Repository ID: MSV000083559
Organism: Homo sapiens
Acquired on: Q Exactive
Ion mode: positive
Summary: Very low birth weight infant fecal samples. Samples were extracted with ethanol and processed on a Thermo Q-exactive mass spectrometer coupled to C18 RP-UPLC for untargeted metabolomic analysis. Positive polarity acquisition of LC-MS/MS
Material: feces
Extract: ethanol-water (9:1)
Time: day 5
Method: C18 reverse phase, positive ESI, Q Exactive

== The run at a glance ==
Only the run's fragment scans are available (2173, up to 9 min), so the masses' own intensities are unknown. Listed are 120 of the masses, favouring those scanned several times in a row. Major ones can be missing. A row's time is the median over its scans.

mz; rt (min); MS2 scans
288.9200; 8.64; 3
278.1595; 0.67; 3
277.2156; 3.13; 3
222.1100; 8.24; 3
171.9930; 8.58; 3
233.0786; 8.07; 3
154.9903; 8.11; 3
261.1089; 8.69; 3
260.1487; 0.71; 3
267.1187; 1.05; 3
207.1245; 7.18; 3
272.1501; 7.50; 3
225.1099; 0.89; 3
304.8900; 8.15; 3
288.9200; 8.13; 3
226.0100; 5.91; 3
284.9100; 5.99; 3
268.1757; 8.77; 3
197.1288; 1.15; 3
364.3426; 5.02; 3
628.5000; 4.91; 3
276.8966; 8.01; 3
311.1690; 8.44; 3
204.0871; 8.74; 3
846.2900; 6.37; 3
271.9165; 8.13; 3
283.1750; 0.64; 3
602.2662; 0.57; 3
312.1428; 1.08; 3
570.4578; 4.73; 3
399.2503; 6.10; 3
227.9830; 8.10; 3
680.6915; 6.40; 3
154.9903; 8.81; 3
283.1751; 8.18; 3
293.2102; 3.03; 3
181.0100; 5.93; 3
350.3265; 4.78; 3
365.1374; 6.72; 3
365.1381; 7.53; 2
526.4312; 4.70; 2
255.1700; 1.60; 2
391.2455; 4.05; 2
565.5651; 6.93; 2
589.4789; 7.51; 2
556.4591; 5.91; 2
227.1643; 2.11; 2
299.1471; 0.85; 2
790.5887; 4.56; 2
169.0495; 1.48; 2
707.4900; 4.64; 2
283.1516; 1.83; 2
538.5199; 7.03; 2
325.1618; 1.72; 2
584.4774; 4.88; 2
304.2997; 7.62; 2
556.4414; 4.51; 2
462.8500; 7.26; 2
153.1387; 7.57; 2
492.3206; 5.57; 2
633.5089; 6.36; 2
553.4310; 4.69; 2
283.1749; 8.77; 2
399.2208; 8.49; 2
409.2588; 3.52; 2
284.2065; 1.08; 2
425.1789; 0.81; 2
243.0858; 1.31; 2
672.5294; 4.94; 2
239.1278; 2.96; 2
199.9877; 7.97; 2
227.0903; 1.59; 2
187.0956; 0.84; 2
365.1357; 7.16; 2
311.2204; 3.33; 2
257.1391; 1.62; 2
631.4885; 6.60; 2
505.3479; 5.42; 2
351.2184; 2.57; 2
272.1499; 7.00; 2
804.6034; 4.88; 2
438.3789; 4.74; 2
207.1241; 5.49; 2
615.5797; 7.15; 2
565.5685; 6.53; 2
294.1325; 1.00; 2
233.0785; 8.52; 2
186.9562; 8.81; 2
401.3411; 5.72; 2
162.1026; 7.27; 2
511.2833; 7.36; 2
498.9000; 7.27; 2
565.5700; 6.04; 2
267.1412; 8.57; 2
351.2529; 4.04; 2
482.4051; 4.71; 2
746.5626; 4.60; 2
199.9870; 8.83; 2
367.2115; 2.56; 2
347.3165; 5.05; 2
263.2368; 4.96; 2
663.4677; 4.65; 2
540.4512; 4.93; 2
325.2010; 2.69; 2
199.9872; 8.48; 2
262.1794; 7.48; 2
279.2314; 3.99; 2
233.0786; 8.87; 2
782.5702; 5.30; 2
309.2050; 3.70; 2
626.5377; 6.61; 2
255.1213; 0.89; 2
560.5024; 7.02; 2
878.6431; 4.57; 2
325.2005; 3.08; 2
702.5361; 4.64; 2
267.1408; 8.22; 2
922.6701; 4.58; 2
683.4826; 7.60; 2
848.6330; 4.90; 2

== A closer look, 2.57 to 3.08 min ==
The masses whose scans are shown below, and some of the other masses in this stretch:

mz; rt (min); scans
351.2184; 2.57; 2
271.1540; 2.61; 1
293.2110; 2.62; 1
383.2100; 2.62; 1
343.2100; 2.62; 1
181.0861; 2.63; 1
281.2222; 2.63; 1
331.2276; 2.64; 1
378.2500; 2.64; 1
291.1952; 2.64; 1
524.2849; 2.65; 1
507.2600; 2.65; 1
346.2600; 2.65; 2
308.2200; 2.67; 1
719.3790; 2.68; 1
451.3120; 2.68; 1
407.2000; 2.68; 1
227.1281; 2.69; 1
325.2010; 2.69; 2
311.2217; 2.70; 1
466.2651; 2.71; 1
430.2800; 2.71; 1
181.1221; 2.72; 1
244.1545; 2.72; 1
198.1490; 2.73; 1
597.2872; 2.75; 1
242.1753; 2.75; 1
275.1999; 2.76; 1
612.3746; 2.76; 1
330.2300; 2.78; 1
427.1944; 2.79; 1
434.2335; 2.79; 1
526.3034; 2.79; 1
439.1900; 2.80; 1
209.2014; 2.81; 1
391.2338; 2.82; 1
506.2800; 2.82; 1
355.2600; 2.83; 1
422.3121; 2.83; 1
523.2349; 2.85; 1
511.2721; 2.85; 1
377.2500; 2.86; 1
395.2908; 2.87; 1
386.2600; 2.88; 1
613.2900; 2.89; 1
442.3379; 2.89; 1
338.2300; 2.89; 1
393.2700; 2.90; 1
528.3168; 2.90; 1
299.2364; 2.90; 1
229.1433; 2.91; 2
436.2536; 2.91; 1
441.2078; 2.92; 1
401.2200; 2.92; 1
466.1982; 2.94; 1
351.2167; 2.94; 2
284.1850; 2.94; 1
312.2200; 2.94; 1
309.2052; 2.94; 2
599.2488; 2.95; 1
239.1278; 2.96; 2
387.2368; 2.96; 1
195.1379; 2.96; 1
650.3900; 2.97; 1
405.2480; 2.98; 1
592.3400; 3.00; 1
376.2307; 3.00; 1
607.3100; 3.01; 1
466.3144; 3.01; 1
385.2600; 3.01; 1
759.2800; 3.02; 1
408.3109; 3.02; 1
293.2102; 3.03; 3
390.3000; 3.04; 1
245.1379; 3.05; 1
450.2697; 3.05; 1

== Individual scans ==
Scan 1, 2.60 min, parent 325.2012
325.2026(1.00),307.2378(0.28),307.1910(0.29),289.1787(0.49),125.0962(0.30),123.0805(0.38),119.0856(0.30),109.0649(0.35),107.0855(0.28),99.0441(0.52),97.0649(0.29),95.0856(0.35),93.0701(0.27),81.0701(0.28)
Ion formula C18H29O5+; adduct and structure open.
Peaks: 325.2026 C18H29O5+ (precursor); 307.1910 C18H27O4+ (loss of H2O); 289.1787 C18H25O3+ (loss of 2 H2O); 125.0962 C8H13O+; 123.0805 C8H11O+; 119.0856 C9H11+; 109.0649 C7H9O+; 107.0855 C8H11+; 99.0441 C5H7O2+; 97.0649 C6H9O+; 95.0856 C7H11+; 93.0701 C7H9+; 81.0701 C6H9+

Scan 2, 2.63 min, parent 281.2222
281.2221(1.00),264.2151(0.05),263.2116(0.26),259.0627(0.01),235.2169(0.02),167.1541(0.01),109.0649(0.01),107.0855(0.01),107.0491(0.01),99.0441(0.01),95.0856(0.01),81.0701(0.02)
Ion C16H29N2O2+, likely [M+H]+ of C16H28N2O2; structure open.
Peaks: 281.2221 C16H29N2O2+ (precursor); 263.2116 C16H27N2O+ (loss of H2O); 235.2169 C15H27N2+ (loss of CH2O2); 109.0649 C7H9O+; 99.0441 C5H7O2+; 81.0701 C6H9+

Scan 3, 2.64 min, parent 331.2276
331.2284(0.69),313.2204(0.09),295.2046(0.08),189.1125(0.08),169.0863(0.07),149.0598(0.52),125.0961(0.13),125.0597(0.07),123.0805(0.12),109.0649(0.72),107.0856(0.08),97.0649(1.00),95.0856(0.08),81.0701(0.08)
Ion formula C21H31O3+; adduct and structure open. Class: Steroids and steroid derivatives.
Peaks: 331.2284 C21H31O3+ (precursor); 295.2046 C21H27O+ (loss of 2 H2O); 169.0863 C9H13O3+; 149.0598 C9H9O2+; 125.0961 C8H13O+; 125.0597 C7H9O2+; 123.0805 C8H11O+; 109.0649 C7H9O+; 107.0856 C8H11+; 97.0649 C6H9O+; 95.0856 C7H11+; 81.0701 C6H9+

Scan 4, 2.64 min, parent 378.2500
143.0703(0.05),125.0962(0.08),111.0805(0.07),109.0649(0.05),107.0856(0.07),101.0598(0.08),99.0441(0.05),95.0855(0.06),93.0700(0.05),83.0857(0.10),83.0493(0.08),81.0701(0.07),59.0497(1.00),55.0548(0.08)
Ion C18H36NO7+, likely [M+NH4]+ of C18H32O7; structure open.
Peaks: 143.0703 C7H11O3+; 125.0962 C8H13O+; 111.0805 C7H11O+; 109.0649 C7H9O+; 107.0856 C8H11+; 101.0598 C5H9O2+; 99.0441 C5H7O2+; 95.0855 C7H11+; 93.0700 C7H9+; 83.0857 C6H11+; 83.0493 C5H7O+; 81.0701 C6H9+; 59.0497 C3H7O+; 55.0548 C4H7+

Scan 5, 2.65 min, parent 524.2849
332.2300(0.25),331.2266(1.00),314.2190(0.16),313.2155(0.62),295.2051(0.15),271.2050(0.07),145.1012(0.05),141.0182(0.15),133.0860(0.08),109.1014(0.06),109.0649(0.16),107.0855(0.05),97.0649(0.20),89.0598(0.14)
Ion C27H42NO9+, likely [M+NH4]+ of C27H38O9; structure open. Class: Steroids and steroid derivatives.
Possible structures for C27H38O9 [M+NH4]+ (probability): 11-Hydroxyprogesterone 11-glucuronide, CC(=O)C1CCC2C3CCC4=CC(=O)CCC4(C)C3C(OC3OC(C(=O)O)C(O)C(O)C3O)CC12C 43%; something else 57%
Peaks: 331.2266 C21H31O3+; 313.2155 C21H29O2+; 295.2051 C21H27O+; 271.2050 C19H27O+; 145.1012 C11H13+; 141.0182 C6H5O4+; 133.0860 C6H13O3+; 109.1014 C8H13+; 109.0649 C7H9O+; 107.0855 C8H11+; 97.0649 C6H9O+; 89.0598 C4H9O2+

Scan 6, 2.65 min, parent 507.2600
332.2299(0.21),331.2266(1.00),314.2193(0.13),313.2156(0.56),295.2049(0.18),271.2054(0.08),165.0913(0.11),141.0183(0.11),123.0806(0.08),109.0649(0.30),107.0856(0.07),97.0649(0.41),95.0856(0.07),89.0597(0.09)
Elutes with scan 5, and the two masses fit one molecule, C27H38O9, as [M+NH4]+ there and [M+H]+ here. So this ion is probably C27H39O9+.
Possible structures for C27H38O9 [M+H]+ (probability): 11-Hydroxyprogesterone 11-glucuronide, CC(=O)C1CCC2C3CCC4=CC(=O)CCC4(C)C3C(OC3OC(C(=O)O)C(O)C(O)C3O)CC12C 26%; something else 74%
Peaks: 331.2266 C21H31O3+; 313.2156 C21H29O2+; 295.2049 C21H27O+; 271.2054 C19H27O+; 165.0913 C10H13O2+; 141.0183 C6H5O4+; 123.0806 C8H11O+; 109.0649 C7H9O+; 107.0856 C8H11+; 97.0649 C6H9O+; 95.0856 C7H11+; 89.0597 C4H9O2+

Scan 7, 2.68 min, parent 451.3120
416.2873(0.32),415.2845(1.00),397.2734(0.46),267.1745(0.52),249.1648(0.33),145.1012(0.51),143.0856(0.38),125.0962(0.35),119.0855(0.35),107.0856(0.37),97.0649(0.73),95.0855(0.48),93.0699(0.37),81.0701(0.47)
By mass alone: 145.1012 C11H13+, 143.0856 C11H11+, 119.0855 C9H11+, 107.0856 C8H11+, 95.0855 C7H11+, 93.0699 C7H9+, 81.0701 C6H9+.

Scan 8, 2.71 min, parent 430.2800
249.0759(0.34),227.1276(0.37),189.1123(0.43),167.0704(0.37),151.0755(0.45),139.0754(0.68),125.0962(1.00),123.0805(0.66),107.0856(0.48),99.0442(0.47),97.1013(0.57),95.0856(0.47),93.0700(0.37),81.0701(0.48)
Ion formula C22H40NO7+; adduct and structure open.
Peaks: 227.1276 C12H19O4+; 189.1123 C9H17O4+; 167.0704 C9H11O3+; 151.0755 C9H11O2+; 139.0754 C8H11O2+; 125.0962 C8H13O+; 123.0805 C8H11O+; 107.0856 C8H11+; 99.0442 C5H7O2+; 97.1013 C7H13+; 95.0856 C7H11+; 93.0700 C7H9+; 81.0701 C6H9+

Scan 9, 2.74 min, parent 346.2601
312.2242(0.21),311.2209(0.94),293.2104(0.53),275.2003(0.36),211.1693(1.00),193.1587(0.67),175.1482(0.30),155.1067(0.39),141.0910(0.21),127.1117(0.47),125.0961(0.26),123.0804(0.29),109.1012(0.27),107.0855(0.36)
Ion C18H36NO5+, likely [M+NH4]+ of C18H32O5; structure open.
Peaks: 311.2209 C18H31O4+ (loss of H2O + NH3); 293.2104 C18H29O3+ (loss of 2 H2O + NH3); 275.2003 C18H27O2+; 211.1693 C13H23O2+; 175.1482 C13H19+; 155.1067 C9H15O2+; 141.0910 C8H13O2+; 127.1117 C8H15O+; 125.0961 C8H13O+; 123.0804 C8H11O+; 109.1012 C8H13+; 107.0855 C8H11+

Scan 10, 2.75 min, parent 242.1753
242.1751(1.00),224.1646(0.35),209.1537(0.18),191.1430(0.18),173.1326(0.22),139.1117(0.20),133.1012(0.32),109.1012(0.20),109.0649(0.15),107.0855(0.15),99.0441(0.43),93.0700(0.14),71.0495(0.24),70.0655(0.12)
Ion C13H24NO3+, likely [M+H]+ of C13H23NO3; structure open.
Peaks: 242.1751 C13H24NO3+ (precursor); 224.1646 C13H22NO2+ (loss of H2O); 139.1117 C9H15O+; 133.1012 C10H13+; 109.1012 C8H13+; 109.0649 C7H9O+; 107.0855 C8H11+; 99.0441 C5H7O2+; 93.0700 C7H9+; 71.0495 C4H7O+; 70.0655 C4H8N+

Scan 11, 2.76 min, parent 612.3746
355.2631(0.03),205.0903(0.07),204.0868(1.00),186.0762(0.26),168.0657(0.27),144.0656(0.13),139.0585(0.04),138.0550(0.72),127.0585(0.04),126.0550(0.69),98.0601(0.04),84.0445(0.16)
Ion C32H54NO10+, likely [M+H]+ of C32H53NO10; structure open. Class: Steroids and steroid derivatives.
Possible structures for C32H53NO10 [M+H]+ (probability): CC(=O)NC1C(OC2CCC3(C)C(C2)C(O)C(O)C2C4CCC(C(C)CCC(=O)O)C4(C)CCC23)OC(CO)C(O)C1O 17%; CC(=O)NC1C(OC2CCC3(C)C(C2)CC(O)C2C3CC(O)C3(C)C(C(C)CCC(=O)O)CCC23)OC(CO)C(O)C1O 11%; CC(=O)NC1C(OC2C(O)C3C4CCC(C(C)CCC(=O)O)C4(C)CCC3C3(C)CCC(O)CC23)OC(CO)C(O)C1O (in silico) 6%; something else 66%
Peaks: 204.0868 C8H14NO5+; 186.0762 C8H12NO4+; 168.0657 C8H10NO3+; 144.0656 C6H10NO3+; 138.0550 C7H8NO2+; 126.0550 C6H8NO2+; 84.0445 C4H6NO+

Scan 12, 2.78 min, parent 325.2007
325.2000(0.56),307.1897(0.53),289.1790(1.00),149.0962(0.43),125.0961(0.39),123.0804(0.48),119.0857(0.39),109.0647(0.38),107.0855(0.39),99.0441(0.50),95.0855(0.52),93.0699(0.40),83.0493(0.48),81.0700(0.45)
Ion formula C18H29O5+; adduct and structure open.
Peaks: 325.2000 C18H29O5+ (precursor); 307.1897 C18H27O4+ (loss of H2O); 289.1790 C18H25O3+ (loss of 2 H2O); 149.0962 C10H13O+; 125.0961 C8H13O+; 123.0804 C8H11O+; 119.0857 C9H11+; 109.0647 C7H9O+; 107.0855 C8H11+; 99.0441 C5H7O2+; 95.0855 C7H11+; 93.0699 C7H9+; 83.0493 C5H7O+; 81.0700 C6H9+

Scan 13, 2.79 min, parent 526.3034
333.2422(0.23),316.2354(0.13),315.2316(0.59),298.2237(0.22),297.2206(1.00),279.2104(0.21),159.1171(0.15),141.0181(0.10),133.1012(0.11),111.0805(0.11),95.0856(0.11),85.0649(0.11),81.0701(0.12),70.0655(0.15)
Ion C27H44NO9+, likely [M+NH4]+ of C27H40O9; structure open. Class: Steroids and steroid derivatives.
Peaks: 333.2422 C21H33O3+; 315.2316 C21H31O2+; 297.2206 C21H29O+; 279.2104 C21H27+; 159.1171 C12H15+; 141.0181 C6H5O4+; 133.1012 C10H13+; 111.0805 C7H11O+; 95.0856 C7H11+; 85.0649 C5H9O+; 81.0701 C6H9+

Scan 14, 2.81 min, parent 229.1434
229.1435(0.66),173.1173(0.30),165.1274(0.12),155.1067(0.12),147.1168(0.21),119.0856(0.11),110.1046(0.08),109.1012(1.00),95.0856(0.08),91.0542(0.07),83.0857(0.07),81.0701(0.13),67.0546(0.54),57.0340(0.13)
Ion formula C12H21O4+; adduct and structure open.
Peaks: 229.1435 C12H21O4+ (precursor); 173.1173 C9H17O3+ (loss of C3H4O); 165.1274 C11H17O+ (loss of CH2O2 + H2O); 155.1067 C9H15O2+ (loss of C3H6O2); 147.1168 C11H15+; 119.0856 C9H11+; 109.1012 C8H13+; 95.0856 C7H11+; 91.0542 C7H7+; 83.0857 C6H11+; 81.0701 C6H9+; 67.0546 C5H7+; 57.0340 C3H5O+

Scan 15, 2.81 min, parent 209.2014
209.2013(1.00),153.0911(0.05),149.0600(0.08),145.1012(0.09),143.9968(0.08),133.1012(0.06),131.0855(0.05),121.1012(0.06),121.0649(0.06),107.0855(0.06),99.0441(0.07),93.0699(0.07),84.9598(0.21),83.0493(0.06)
By mass alone: 121.1012 C9H13+, 107.0855 C8H11+, 93.0699 C7H9+.

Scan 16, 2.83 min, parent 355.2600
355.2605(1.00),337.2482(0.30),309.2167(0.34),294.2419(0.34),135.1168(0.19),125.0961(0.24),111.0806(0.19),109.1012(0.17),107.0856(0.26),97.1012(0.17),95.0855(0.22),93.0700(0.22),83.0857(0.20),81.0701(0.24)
Ion formula probably C19H35N2O4+.
Peaks: 355.2605 C19H35N2O4+ (precursor); 337.2482 C19H33N2O3+ (loss of H2O); 309.2167 C17H29N2O3+ (loss of C2H6O); 294.2419 C18H32NO2+ (loss of CH3NO2); 135.1168 C10H15+; 125.0961 C8H13O+; 111.0806 C7H11O+; 109.1012 C8H13+; 107.0856 C8H11+; 97.1012 C7H13+; 95.0855 C7H11+; 93.0700 C7H9+; 83.0857 C6H11+; 81.0701 C6H9+

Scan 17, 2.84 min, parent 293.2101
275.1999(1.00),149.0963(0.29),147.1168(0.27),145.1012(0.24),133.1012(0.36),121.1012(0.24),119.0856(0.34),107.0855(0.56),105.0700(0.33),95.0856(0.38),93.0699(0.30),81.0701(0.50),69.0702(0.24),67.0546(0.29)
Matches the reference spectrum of FA 18:2;O3: C18H32O5, ion [M+H-2H2O]+. The places of the oxygens and of any double bond are not determined. (fatty acid).
Peaks: 275.1999 C18H27O2+ (loss of H2O); 149.0963 C10H13O+; 147.1168 C11H15+; 145.1012 C11H13+; 133.1012 C10H13+; 121.1012 C9H13+; 119.0856 C9H11+; 107.0855 C8H11+; 105.0700 C8H9+; 95.0856 C7H11+; 93.0699 C7H9+; 81.0701 C6H9+; 69.0702 C5H9+; 67.0546 C5H7+

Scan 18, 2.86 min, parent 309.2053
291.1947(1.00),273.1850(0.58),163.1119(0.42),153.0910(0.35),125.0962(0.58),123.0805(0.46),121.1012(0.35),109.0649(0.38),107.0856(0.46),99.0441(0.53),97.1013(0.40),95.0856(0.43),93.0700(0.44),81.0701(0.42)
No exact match. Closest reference: FA 18:3;O2 ([M+H-H2O]+ 293.2111), shifted by +15.9949 (+O). (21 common, 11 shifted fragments) That gives C18H29O4+. The formula is firmer than the structure.
Peaks: 291.1947 C18H27O3+ (loss of H2O); 163.1119 C11H15O+; 153.0910 C9H13O2+; 125.0962 C8H13O+; 123.0805 C8H11O+; 121.1012 C9H13+; 109.0649 C7H9O+; 107.0856 C8H11+; 99.0441 C5H7O2+; 97.1013 C7H13+; 95.0856 C7H11+; 93.0700 C7H9+; 81.0701 C6H9+

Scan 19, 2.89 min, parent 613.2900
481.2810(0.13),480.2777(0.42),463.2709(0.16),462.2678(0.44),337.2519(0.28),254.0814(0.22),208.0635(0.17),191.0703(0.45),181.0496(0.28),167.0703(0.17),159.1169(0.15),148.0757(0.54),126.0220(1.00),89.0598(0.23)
By mass alone: 159.1169 C12H15+, 89.0598 C4H9O2+. Possible markers: 89.0598 (polyethylene glycol unit).

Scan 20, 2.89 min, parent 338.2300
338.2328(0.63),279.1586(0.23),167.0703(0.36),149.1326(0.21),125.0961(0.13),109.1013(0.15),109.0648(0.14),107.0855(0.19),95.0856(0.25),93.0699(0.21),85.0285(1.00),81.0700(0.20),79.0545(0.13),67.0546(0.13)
Ion C19H32NO4+, likely [M+H]+ of C19H31NO4; structure open. Class: Fatty Acyls.
Peaks: 338.2328 C19H32NO4+ (precursor); 279.1586 C16H23O4+ (loss of C3H9N); 167.0703 C9H11O3+; 149.1326 C11H17+; 125.0961 C8H13O+; 109.1013 C8H13+; 109.0648 C7H9O+; 107.0855 C8H11+; 95.0856 C7H11+; 93.0699 C7H9+; 85.0285 C4H5O2+; 81.0700 C6H9+; 79.0545 C6H7+; 67.0546 C5H7+

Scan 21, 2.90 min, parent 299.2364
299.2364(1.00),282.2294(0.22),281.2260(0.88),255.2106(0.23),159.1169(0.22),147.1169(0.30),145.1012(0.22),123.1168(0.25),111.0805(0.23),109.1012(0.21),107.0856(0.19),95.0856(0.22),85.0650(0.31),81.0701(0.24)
Ion formula C21H31O+; adduct and structure open. Class: Steroids and steroid derivatives.
Peaks: 299.2364 C21H31O+ (precursor); 281.2260 C21H29+ (loss of H2O); 255.2106 C19H27+ (loss of C2H4O); 159.1169 C12H15+; 147.1169 C11H15+; 145.1012 C11H13+; 123.1168 C9H15+; 111.0805 C7H11O+; 109.1012 C8H13+; 107.0856 C8H11+; 95.0856 C7H11+; 85.0650 C5H9O+; 81.0701 C6H9+

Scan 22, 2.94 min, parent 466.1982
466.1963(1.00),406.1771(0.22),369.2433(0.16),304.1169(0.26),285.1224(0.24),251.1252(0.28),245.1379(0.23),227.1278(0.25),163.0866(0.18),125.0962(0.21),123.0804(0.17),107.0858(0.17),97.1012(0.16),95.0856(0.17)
Ion C25H28N3O6+, likely [M+H]+ of C25H27N3O6; structure open. Class: Tetrapyrroles and derivatives. This scan alone may not settle the call.
Possible structures for C25H27N3O6 [M+H]+ (probability): Uroerythrin, C=CC1=C(C)C(=O)N=C1C=c1[nH]c(=Cc2[nH]c(O)c(C)c2CCC(=O)O)c(CCC(=O)O)c1C 24%; C=CC1=C(C)C(=Cc2[nH]c(C=C3NC(=O)C(C)=C3CCC(=O)O)c(CCC(=O)O)c2C)NC1=O 20%; something else 56%
Peaks: 466.1963 C25H28N3O6+ (precursor); 406.1771 C23H24N3O4+ (loss of C2H4O2); 304.1169 C16H18NO5+; 285.1224 C16H17N2O3+; 251.1252 C9H19N2O6+; 245.1379 C12H21O5+; 227.1278 C12H19O4+; 163.0866 C9H11N2O+; 125.0962 C8H13O+; 123.0804 C8H11O+; 107.0858 C8H11+; 97.1012 C7H13+; 95.0856 C7H11+

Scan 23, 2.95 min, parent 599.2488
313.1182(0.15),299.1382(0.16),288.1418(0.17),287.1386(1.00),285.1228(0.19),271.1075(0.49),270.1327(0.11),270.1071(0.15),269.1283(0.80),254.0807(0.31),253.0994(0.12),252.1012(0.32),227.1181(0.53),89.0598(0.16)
Ion C33H35N4O7+, likely [M+H]+ of C33H34N4O7; structure open. Class: Tetrapyrroles and derivatives.
Possible structures for C33H34N4O7 [M+H]+ (probability): C=CC1=C(C)C(=Cc2[nH]c(C(=O)c3[nH]c(C=C4NC(=O)C(C)=C4C=C)c(C)c3CCC(=O)O)c(CCC(=O)O)c2C)NC1=O 45%; something else 55%
Peaks: 313.1182 C17H17N2O4+; 299.1382 C17H19N2O3+; 287.1386 C16H19N2O3+; 285.1228 C16H17N2O3+; 271.1075 C15H15N2O3+; 270.1071 C11H16N3O5+; 269.1283 C16H17N2O2+; 254.0807 C15H12NO3+; 252.1012 C16H14NO2+; 227.1181 C14H15N2O+

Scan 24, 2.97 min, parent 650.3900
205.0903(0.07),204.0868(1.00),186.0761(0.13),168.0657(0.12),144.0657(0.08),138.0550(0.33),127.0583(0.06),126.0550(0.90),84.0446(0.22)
Ion formula C35H56NO10+; adduct and structure open.
Peaks: 204.0868 C8H14NO5+; 186.0761 C8H12NO4+; 168.0657 C8H10NO3+; 144.0657 C6H10NO3+; 138.0550 C7H8NO2+; 126.0550 C6H8NO2+; 84.0446 C4H6NO+

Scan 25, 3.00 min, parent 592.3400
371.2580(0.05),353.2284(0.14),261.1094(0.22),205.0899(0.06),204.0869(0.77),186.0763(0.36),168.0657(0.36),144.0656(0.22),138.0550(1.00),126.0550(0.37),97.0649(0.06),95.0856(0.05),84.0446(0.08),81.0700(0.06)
By mass alone: 144.0656 C6H10NO3+, 95.0856 C7H11+, 84.0446 C4H6NO+, 81.0700 C6H9+. Tentative formulas, best first: C32H51NO7P+ 0.21.

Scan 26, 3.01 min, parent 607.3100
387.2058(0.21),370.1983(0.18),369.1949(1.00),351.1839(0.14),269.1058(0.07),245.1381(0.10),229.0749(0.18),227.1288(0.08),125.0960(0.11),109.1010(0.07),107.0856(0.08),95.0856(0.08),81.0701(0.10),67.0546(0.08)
By mass alone: 109.1010 C8H13+, 107.0856 C8H11+, 95.0856 C7H11+, 81.0701 C6H9+, 67.0546 C5H7+.

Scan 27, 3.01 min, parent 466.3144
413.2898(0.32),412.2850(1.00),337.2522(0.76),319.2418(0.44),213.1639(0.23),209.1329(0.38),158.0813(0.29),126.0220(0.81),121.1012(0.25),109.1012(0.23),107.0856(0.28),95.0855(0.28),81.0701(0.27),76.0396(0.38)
Ion C26H44NO6+, likely [M+H]+ of C26H43NO6; structure open. Class: Steroids and steroid derivatives.
Possible structures for C26H43NO6 [M+H]+ (probability): CC(CCC(=O)NCC(=O)O)C1CCC2C3(O)CCC4CC(O)CCC4(C)C3CC(O)C12C 7%; glycocholic acid, CC(CCC(=O)NCC(=O)O)C1CCC2C3C(O)CC4CC(O)CCC4(C)C3CC(O)C12C 4%; glycohyocholic acid, CC(CCC(=O)NCC(=O)O)C1CCC2C3C(O)C(O)C4CC(O)CCC4(C)C3CCC12C 3%; something else 86%
Peaks: 412.2850 C26H38NO3+ (loss of 3 H2O); 337.2522 C24H33O+; 319.2418 C24H31+; 213.1639 C16H21+; 209.1329 C16H17+; 158.0813 C7H12NO3+; 121.1012 C9H13+; 109.1012 C8H13+; 107.0856 C8H11+; 95.0855 C7H11+; 81.0701 C6H9+; 76.0396 C2H6NO2+

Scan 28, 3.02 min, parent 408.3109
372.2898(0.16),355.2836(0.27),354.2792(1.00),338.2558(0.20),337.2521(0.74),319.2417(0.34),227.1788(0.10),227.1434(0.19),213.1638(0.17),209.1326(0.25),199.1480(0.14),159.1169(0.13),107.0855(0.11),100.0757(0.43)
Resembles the [M+H]+ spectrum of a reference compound (CC(CCC(=O)OCCN)C1CCC2C3C(O)CC4CC(O)CCC4(C)C3CC(O)C12C, m/z 452.3370); the precursor differs by -C2H4O. (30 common, 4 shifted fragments) That gives C24H41NO4 ([M+H]+). The scaffold is a hypothesis.
Peaks: 372.2898 C24H38NO2+ (loss of 2 H2O); 354.2792 C24H36NO+ (loss of 3 H2O); 337.2521 C24H33O+; 319.2417 C24H31+; 213.1638 C16H21+; 209.1326 C16H17+; 199.1480 C15H19+; 159.1169 C12H15+; 107.0855 C8H11+; 100.0757 C5H10NO+

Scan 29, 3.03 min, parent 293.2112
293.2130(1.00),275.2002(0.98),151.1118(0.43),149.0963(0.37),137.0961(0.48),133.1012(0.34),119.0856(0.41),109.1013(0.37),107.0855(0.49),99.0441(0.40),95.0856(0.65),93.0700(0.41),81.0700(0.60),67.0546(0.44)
Ion formula C18H29O3+; adduct and structure open. Class: Fatty Acyls.
Peaks: 293.2130 C18H29O3+ (precursor); 275.2002 C18H27O2+ (loss of H2O); 151.1118 C10H15O+; 149.0963 C10H13O+; 137.0961 C9H13O+; 133.1012 C10H13+; 119.0856 C9H11+; 109.1013 C8H13+; 107.0855 C8H11+; 99.0441 C5H7O2+; 95.0856 C7H11+; 93.0700 C7H9+; 81.0700 C6H9+; 67.0546 C5H7+

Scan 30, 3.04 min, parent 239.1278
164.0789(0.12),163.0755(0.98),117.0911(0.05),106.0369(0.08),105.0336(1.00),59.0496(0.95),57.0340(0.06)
Ion C13H19O4+, likely [M+H]+ of C13H18O4; structure open. Class: Benzene and substituted derivatives.
Possible structures for C13H18O4 [M+H]+ (probability): 1-(1-hydroxypropan-2-yloxy)propan-2-yl benzoate, CC(CO)OCC(C)OC(=O)c1ccccc1 5%; 3-(3-hydroxypropoxy)propyl benzoate, O=C(OCCCOCCCO)c1ccccc1 4%; 1-(2-hydroxypropoxy)propan-2-yl benzoate, CC(O)COCC(C)OC(=O)c1ccccc1 3%; something else 88%
Peaks: 163.0755 C10H11O2+ (loss of C3H8O2); 117.0911 C6H13O2+; 105.0336 C7H5O+; 59.0496 C3H7O+; 57.0340 C3H5O+

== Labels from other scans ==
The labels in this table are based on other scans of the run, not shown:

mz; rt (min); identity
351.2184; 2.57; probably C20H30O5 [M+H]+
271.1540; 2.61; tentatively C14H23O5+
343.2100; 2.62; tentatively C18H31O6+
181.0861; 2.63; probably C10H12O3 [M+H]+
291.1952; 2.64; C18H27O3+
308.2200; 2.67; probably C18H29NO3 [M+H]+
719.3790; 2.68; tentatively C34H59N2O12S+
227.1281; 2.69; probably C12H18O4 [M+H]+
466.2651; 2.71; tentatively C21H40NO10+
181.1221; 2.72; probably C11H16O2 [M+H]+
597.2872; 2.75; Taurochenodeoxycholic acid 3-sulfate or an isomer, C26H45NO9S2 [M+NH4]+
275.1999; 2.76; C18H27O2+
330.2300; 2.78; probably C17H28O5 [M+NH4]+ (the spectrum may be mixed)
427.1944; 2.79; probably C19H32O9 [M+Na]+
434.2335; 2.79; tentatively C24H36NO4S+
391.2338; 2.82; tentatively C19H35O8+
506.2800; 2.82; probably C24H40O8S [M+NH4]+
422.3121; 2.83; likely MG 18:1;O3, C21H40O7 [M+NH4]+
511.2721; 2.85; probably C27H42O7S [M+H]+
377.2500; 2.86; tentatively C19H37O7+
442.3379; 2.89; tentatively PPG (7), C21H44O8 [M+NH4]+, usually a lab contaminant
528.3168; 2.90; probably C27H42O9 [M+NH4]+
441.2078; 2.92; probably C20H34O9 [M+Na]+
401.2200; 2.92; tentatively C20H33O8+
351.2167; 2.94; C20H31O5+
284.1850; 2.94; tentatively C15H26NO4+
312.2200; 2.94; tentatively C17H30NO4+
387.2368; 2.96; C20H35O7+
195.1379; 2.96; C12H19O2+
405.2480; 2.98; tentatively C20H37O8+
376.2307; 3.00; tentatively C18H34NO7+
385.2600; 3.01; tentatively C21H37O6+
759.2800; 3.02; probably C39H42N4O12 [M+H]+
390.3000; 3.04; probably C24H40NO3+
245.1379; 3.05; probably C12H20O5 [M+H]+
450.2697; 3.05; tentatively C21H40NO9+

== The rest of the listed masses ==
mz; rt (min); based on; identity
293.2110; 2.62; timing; probably [M+H-2H2O]+ of the molecule that gives 346.2600 (C18H32O5)
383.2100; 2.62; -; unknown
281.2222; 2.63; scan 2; probably C16H28N2O2 [M+H]+
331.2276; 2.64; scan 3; C21H31O3+
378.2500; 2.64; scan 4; probably C18H32O7 [M+NH4]+
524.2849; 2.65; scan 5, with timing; probably [M+NH4]+ of the molecule that gives 507.2600 (C27H38O9)
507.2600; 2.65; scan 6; probably C27H38O9 [M+H]+
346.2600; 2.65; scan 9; probably C18H32O5 [M+NH4]+
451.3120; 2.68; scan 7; unknown
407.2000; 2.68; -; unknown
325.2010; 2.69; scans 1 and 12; C18H29O5+
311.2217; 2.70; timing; probably [M+H-H2O]+ of the molecule that gives 346.2600 (C18H32O5)
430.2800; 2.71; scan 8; C22H40NO7+
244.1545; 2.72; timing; probably [M+NH4]+ of the molecule that gives 227.1281 (C12H18O4)
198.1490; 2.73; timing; probably [M+NH4]+ of the molecule that gives 181.1221 (C11H16O2)
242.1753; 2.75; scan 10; probably C13H23NO3 [M+H]+
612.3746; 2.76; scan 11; probably C32H53NO10 [M+H]+
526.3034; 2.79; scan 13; probably C27H40O9 [M+NH4]+
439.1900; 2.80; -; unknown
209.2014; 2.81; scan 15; unknown
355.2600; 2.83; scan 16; tentatively C19H35N2O4+
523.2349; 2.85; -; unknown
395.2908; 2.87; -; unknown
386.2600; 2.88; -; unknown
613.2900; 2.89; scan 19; unknown
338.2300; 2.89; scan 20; probably C19H31NO4 [M+H]+
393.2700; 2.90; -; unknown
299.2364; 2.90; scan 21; C21H31O+
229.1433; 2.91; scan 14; C12H21O4+
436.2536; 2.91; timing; probably [M+NH4]+ of the molecule that gives 441.2078 (C20H34O9)
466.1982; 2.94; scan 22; probably C25H27N3O6 [M+H]+
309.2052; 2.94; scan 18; C18H29O4+
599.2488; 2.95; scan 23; probably C33H34N4O7 [M+H]+
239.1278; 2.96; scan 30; probably C13H18O4 [M+H]+
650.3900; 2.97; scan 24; C35H56NO10+
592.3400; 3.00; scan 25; unknown
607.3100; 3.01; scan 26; unknown
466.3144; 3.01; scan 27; probably C26H43NO6 [M+H]+
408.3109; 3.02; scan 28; probably C24H41NO4 [M+H]+
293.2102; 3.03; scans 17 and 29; putatively FA 18:2;O3, C18H32O5 [M+H-2H2O]+

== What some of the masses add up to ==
- At 2.65 min, 2 masses probably come from one molecule, C27H38O9: 507.2600 [M+H]+ and 524.2849 [M+NH4]+.
- At 2.65 min, 3 masses probably come from one molecule, C18H32O5: 346.2600 [M+NH4]+, 311.2217 [M+H-H2O]+ and 293.2110 [M+H-2H2O]+.
- At 2.69 min, 2 masses probably come from one molecule, C12H18O4: 227.1281 [M+H]+ and 244.1545 [M+NH4]+.
- At 2.72 min, 2 masses probably come from one molecule, C11H16O2: 181.1221 [M+H]+ and 198.1490 [M+NH4]+.
- At 2.92 min, 2 masses probably come from one molecule, C20H34O9: 441.2078 [M+Na]+ and 436.2536 [M+NH4]+.